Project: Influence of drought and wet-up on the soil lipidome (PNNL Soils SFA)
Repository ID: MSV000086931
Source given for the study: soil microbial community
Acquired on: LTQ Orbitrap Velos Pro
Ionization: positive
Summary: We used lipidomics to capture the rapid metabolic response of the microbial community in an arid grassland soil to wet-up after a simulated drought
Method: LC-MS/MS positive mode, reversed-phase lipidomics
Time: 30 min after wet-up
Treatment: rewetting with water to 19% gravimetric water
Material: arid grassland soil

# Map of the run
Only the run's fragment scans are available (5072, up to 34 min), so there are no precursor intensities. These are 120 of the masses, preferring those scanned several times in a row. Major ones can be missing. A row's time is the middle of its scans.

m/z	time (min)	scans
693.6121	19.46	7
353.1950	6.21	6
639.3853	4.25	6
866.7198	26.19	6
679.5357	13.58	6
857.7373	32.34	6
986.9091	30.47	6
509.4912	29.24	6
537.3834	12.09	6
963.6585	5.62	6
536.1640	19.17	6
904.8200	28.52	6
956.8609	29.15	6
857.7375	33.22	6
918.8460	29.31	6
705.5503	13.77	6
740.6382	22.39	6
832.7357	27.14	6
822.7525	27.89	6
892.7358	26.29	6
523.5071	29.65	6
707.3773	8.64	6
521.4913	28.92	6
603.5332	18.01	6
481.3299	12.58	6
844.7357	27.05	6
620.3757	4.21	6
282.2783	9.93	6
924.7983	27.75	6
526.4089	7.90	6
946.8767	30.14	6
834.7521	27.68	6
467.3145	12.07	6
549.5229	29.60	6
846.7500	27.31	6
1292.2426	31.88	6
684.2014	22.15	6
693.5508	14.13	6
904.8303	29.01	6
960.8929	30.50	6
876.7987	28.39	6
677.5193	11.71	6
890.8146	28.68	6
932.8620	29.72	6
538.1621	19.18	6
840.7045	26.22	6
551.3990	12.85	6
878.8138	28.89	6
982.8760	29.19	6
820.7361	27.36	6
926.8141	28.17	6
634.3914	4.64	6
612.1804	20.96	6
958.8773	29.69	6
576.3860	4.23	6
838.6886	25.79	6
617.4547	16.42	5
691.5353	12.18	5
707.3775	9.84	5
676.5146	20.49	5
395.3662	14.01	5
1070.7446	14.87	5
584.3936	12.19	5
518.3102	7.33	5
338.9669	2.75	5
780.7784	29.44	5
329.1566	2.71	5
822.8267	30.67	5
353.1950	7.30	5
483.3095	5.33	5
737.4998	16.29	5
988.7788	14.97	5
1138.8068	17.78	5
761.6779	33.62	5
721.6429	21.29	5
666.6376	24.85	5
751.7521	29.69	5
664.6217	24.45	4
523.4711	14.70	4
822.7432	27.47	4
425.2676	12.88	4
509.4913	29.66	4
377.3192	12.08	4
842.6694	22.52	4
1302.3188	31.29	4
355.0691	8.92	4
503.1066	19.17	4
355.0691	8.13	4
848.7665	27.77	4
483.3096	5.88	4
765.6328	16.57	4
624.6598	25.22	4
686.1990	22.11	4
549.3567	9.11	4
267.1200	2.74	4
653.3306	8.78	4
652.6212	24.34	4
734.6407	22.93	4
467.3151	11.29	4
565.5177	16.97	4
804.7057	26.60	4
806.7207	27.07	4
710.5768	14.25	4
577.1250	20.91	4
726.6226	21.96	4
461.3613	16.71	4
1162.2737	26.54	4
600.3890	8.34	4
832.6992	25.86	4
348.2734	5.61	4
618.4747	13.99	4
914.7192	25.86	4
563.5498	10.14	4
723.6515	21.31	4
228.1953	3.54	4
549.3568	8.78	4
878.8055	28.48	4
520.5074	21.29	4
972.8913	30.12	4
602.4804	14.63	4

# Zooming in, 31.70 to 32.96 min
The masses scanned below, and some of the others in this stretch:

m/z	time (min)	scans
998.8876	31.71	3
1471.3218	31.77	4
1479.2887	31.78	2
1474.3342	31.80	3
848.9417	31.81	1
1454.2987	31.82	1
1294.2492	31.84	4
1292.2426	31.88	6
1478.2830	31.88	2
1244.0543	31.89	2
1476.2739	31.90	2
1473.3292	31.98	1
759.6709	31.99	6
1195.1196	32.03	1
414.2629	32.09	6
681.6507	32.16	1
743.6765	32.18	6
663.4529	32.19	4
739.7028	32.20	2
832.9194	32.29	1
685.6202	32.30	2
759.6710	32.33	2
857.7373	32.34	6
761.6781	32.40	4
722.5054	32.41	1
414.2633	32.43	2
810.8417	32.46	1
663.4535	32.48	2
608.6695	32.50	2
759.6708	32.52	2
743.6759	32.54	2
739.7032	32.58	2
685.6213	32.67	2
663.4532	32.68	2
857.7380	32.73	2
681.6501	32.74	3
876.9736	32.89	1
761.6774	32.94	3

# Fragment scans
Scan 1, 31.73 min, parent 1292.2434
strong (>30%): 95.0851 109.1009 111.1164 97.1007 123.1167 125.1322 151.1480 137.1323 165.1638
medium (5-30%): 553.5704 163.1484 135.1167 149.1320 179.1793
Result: Low-mass fragments fit 165.1638 C12H21+, 163.1484 C12H19+, 151.1480 C11H19+, 149.1320 C11H17+, 137.1323 C10H17+, 135.1167 C10H15+, 125.1322 C9H17+, 123.1167 C9H15+, 111.1164 C8H15+, 109.1009 C8H13+, 97.1007 C7H13+, 95.0851 C7H11+.

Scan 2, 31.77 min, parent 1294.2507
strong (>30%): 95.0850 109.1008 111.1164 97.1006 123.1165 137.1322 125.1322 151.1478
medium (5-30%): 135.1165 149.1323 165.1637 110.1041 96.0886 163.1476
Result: Low-mass fragments fit 165.1637 C12H21+, 163.1476 C12H19+, 151.1478 C11H19+, 149.1323 C11H17+, 137.1322 C10H17+, 135.1165 C10H15+, 125.1322 C9H17+, 123.1165 C9H15+, 111.1164 C8H15+, 109.1008 C8H13+, 97.1006 C7H13+, 95.0850 C7H11+.

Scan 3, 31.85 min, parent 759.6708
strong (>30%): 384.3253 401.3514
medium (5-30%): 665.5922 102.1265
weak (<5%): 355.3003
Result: Formula candidates: C44H92N2O5P+, score 0.17.

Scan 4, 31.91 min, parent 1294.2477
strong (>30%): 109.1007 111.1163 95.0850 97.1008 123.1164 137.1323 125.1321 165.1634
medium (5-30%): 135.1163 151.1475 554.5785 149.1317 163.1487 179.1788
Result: Low-mass fragments fit 165.1634 C12H21+, 151.1475 C11H19+, 149.1317 C11H17+, 137.1323 C10H17+, 135.1163 C10H15+, 125.1321 C9H17+, 123.1164 C9H15+, 111.1163 C8H15+, 109.1007 C8H13+, 97.1008 C7H13+, 95.0850 C7H11+.

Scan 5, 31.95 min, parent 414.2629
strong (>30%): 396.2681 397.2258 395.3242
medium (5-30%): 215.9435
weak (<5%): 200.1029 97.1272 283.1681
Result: Composition C25H36NO4+; not identified further. A better scan would help confirm this.

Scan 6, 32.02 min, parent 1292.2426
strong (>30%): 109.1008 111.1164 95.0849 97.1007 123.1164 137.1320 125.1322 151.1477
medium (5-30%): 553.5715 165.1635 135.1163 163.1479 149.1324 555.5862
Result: Low-mass fragments fit 165.1635 C12H21+, 163.1479 C12H19+, 151.1477 C11H19+, 149.1324 C11H17+, 137.1320 C10H17+, 135.1163 C10H15+, 125.1322 C9H17+, 123.1164 C9H15+, 111.1164 C8H15+, 109.1008 C8H13+, 97.1007 C7H13+, 95.0849 C7H11+.

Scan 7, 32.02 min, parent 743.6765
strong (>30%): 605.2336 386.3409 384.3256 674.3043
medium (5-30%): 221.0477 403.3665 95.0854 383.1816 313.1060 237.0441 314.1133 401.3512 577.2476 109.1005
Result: Best ion formula, uncertain: C49H88N2NaO+. A better scan would help confirm this.

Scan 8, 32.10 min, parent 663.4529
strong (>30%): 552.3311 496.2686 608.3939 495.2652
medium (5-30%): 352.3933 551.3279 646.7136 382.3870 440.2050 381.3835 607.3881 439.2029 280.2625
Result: Composition C42H64O4P+; not identified further.

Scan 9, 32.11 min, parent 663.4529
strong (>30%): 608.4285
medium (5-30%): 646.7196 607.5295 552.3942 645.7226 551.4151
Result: Composition C42H64O4P+; not identified further. A better scan would help confirm this.

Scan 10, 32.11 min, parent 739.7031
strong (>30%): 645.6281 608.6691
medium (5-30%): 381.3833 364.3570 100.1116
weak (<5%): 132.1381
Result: Formula candidates: C49H91N2O2+, score 0.52. Assuming C49H91N2O2+: peaks explained: 645.6281 C42H81N2O2+, 608.6691 C41H86NO+, 381.3833 C24H49N2O+, 364.3570 C24H46NO+, 132.1381 C7H18NO+, 100.1116 C6H14N+.

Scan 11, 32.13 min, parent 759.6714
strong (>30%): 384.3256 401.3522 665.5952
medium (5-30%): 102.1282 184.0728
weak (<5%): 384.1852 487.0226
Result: Formula candidates: C44H92N2O5P+, score 0.18.

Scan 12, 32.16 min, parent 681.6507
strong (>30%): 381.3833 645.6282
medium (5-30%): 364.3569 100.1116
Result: [M+H]+ of C42H84N2O4; a weak lead is CCCCCCC(O)CCCCCCCCCCC(=O)NCCCCCCNC(=O)CCCCCCCCCCC(O)CCCCCC or something close to it.
Assigned peaks: m/z 645.6282 C42H81N2O2+ loss of 2 H2O | m/z 381.3833 C24H49N2O+ | m/z 364.3569 C24H46NO+ | m/z 100.1116 C6H14N+

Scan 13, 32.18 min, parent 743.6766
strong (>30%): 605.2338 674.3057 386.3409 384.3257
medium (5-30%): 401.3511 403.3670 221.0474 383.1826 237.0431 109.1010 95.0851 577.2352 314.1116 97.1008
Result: Low-mass fragments fit 109.1010 C8H13+, 97.1008 C7H13+, 95.0851 C7H11+.

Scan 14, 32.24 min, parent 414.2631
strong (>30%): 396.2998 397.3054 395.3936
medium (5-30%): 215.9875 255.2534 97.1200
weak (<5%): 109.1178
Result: Composition C25H36NO4+; not identified further. A better scan would help confirm this. Some main peaks are unassigned, so the spectrum may be mixed.

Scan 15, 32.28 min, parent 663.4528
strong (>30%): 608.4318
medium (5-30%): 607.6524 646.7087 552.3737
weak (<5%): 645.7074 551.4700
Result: Likely Tris(2,4-di-tert-butylphenyl)phosphate, CC(C)(C)c1ccc(OP(=O)(Oc2ccc(C(C)(C)C)cc2C(C)(C)C)Oc2ccc(C(C)(C)C)cc2C(C)(C)C)c(C(C)(C)C)c1 (C42H63O4P, [M+H]+). Likely class: Organic phosphoric acids and derivatives. A better scan would help confirm this.
Candidates for C42H63O4P [M+H]+, with the chance of each: Tris(2,4-di-tert-butylphenyl)phosphate, CC(C)(C)c1ccc(OP(=O)(Oc2ccc(C(C)(C)C)cc2C(C)(C)C)Oc2ccc(C(C)(C)C)cc2C(C)(C)C)c(C(C)(C)C)c1 77% | other 23%
Assigned peaks: m/z 608.4318 C39H61O3P+• | m/z 552.3737 C35H53O3P+•

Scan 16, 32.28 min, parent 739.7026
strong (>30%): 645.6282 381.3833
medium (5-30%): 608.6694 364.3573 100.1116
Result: Low-mass fragments fit 100.1116 C6H14N+. Formula candidates: C49H91N2O2+, score 0.46.

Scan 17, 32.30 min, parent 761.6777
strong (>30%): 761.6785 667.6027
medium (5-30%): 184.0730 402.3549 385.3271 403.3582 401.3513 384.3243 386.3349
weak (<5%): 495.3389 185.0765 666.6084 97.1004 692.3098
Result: Low-mass fragments fit 97.1004 C7H13+.

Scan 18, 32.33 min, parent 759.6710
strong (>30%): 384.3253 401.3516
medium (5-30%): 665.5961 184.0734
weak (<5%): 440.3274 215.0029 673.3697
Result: Formula candidates: C44H92N2O5P+, score 0.25.

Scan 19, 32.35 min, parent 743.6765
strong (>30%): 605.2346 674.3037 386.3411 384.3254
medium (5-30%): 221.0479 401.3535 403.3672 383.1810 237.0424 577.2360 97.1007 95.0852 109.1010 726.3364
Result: Best ion formula, uncertain: C49H88N2NaO+. A better scan would help confirm this.

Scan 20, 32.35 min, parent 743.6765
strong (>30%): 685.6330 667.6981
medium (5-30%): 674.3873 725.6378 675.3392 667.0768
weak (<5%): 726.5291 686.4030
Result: Formula candidates: C44H92N2O4P+, score 0.13.

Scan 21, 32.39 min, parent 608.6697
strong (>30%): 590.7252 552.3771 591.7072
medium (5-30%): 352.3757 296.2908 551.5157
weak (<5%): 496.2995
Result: Reads as inorganic or metal-containing ion.

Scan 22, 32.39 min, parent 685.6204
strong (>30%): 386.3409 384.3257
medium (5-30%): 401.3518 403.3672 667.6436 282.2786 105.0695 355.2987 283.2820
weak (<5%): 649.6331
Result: Best ion formula, uncertain: C44H81N2O3+.
Candidates for C44H80N2O3 [M+H]+, with the chance of each: CCCCCCCCCCCCCCCCCC(=O)NCc1cccc(CNC(=O)CCCCCCCCCCC(O)CCCCCC)c1 15% | CCCCCCCCCCCCCCCCCC(=O)NCc1ccc(CNC(=O)CCCCCCCCCCC(O)CCCCCC)cc1 (in silico) 4% | other 81%
Assigned peaks: m/z 403.3672 C26H47N2O+ | m/z 401.3518 C26H45N2O+ | m/z 386.3409 C26H44NO+ | m/z 384.3257 C26H42NO+ | m/z 355.2987 C25H39O+ | m/z 282.2786 C18H36NO+ | m/z 105.0695 C8H9+

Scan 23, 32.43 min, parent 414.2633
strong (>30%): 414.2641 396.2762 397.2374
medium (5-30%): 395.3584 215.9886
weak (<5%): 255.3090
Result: Best ion formula, uncertain: C25H36NO4+. A better scan would help confirm this.

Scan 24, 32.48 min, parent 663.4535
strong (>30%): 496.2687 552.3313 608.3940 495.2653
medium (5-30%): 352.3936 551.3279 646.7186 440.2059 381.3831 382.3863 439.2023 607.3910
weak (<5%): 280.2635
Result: Composition C42H64O4P+; not identified further.

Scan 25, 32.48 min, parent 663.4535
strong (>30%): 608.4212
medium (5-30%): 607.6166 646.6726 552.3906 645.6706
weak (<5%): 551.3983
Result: Composition C42H64O4P+; not identified further. A better scan would help confirm this.

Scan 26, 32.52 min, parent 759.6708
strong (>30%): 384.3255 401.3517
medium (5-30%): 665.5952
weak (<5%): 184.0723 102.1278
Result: Formula candidates: C44H92N2O5P+, score 0.19.

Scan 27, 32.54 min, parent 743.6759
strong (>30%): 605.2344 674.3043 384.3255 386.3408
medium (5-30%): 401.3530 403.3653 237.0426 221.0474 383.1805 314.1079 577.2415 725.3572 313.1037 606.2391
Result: Best ion formula, uncertain: C49H88N2NaO+. A better scan would help confirm this.

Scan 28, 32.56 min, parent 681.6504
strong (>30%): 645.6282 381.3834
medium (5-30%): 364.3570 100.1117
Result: [M+H]+ of C42H84N2O4; a weak lead is CCCCCCC(O)CCCCCCCCCCC(=O)NCCCCCCNC(=O)CCCCCCCCCCC(O)CCCCCC or something close to it.
Assigned peaks: m/z 645.6282 C42H81N2O2+ loss of 2 H2O | m/z 381.3834 C24H49N2O+ | m/z 364.3570 C24H46NO+ | m/z 100.1117 C6H14N+

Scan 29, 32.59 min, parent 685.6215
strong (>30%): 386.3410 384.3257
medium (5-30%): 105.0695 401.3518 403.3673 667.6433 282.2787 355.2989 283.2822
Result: Best ion formula, uncertain: C44H81N2O3+.
Candidates for C44H80N2O3 [M+H]+, with the chance of each: CCCCCCCCCCCCCCCCCC(=O)NCc1cccc(CNC(=O)CCCCCCCCCCC(O)CCCCCC)c1 15% | CCCCCCCCCCCCCCCCCC(=O)NCc1ccc(CNC(=O)CCCCCCCCCCC(O)CCCCCC)cc1 (in silico) 4% | other 81%
Assigned peaks: m/z 403.3673 C26H47N2O+ | m/z 401.3518 C26H45N2O+ | m/z 386.3410 C26H44NO+ | m/z 384.3257 C26H42NO+ | m/z 355.2989 C25H39O+ | m/z 282.2787 C18H36NO+ | m/z 105.0695 C8H9+

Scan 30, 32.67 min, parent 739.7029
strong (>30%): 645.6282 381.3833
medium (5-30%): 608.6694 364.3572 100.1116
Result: Formula candidates: C49H91N2O2+, score 0.53. Assuming C49H91N2O2+: assigned product ions: 645.6282 C42H81N2O2+, 608.6694 C41H86NO+, 381.3833 C24H49N2O+, 364.3572 C24H46NO+, 100.1116 C6H14N+.

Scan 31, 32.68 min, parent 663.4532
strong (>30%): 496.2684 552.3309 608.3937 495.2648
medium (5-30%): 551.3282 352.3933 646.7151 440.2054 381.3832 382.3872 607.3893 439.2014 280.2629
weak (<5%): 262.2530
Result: Composition C42H64O4P+; not identified further.

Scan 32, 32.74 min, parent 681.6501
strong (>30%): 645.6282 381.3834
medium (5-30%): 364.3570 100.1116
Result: [M+H]+ of C42H84N2O4; a weak lead is CCCCCCC(O)CCCCCCCCCCC(=O)NCCCCCCNC(=O)CCCCCCCCCCC(O)CCCCCC or something close to it.
Assigned peaks: m/z 645.6282 C42H81N2O2+ loss of 2 H2O | m/z 381.3834 C24H49N2O+ | m/z 364.3570 C24H46NO+ | m/z 100.1116 C6H14N+

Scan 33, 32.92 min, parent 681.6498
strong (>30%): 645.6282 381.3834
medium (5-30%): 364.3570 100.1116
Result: [M+H]+ of C42H84N2O4; a weak lead is CCCCCCC(O)CCCCCCCCCCC(=O)NCCCCCCNC(=O)CCCCCCCCCCC(O)CCCCCC or something close to it.
Assigned peaks: m/z 645.6282 C42H81N2O2+ loss of 2 H2O | m/z 381.3834 C24H49N2O+ | m/z 364.3570 C24H46NO+ | m/z 100.1116 C6H14N+

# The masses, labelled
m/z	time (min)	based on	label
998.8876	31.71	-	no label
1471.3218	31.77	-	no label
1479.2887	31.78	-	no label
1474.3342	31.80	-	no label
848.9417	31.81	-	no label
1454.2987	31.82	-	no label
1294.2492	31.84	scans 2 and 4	no label
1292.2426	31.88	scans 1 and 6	no label
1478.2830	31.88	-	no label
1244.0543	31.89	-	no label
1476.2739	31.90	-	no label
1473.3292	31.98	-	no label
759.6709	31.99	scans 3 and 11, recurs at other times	no label (perhaps background, or a peak's tail)
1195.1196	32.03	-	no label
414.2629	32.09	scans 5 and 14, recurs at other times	probably C25H36NO4+ (perhaps background, or a peak's tail)
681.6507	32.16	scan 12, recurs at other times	tentatively CCCCCCC(O)CCCCCCCCCCC(=O)NCCCCCCNC(=O)CCCCCCCCCCC(O)CCCCCC or an isomer, C42H84N2O4 [M+H]+, usually a lab contaminant (perhaps background, or a peak's tail)
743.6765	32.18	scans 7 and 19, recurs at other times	tentatively C49H88N2NaO+ (perhaps background, or a peak's tail)
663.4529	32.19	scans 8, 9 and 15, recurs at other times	likely Tris(2,4-di-tert-butylphenyl)phosphate, C42H63O4P [M+H]+, usually a lab contaminant (perhaps background, or a peak's tail)
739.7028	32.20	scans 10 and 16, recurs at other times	no label (perhaps background, or a peak's tail)
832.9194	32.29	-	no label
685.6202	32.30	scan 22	tentatively C44H81N2O3+
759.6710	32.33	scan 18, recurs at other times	no label (perhaps background, or a peak's tail)
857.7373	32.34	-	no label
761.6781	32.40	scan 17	no label
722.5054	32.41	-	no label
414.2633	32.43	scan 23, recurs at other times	tentatively C25H36NO4+ (perhaps background, or a peak's tail)
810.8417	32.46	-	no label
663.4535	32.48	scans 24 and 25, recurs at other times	probably C42H64O4P+ (perhaps background, or a peak's tail)
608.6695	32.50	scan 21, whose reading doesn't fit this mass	no label
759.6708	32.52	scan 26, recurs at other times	no label (perhaps background, or a peak's tail)
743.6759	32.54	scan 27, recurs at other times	tentatively C49H88N2NaO+ (perhaps background, or a peak's tail)
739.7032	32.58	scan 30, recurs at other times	no label (perhaps background, or a peak's tail)
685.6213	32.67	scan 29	tentatively C44H81N2O3+
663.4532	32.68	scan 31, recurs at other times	probably C42H64O4P+ (perhaps background, or a peak's tail)
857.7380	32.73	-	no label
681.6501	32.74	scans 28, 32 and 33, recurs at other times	tentatively CCCCCCC(O)CCCCCCCCCCC(=O)NCCCCCCNC(=O)CCCCCCCCCCC(O)CCCCCC or an isomer, C42H84N2O4 [M+H]+, usually a lab contaminant (perhaps background, or a peak's tail)
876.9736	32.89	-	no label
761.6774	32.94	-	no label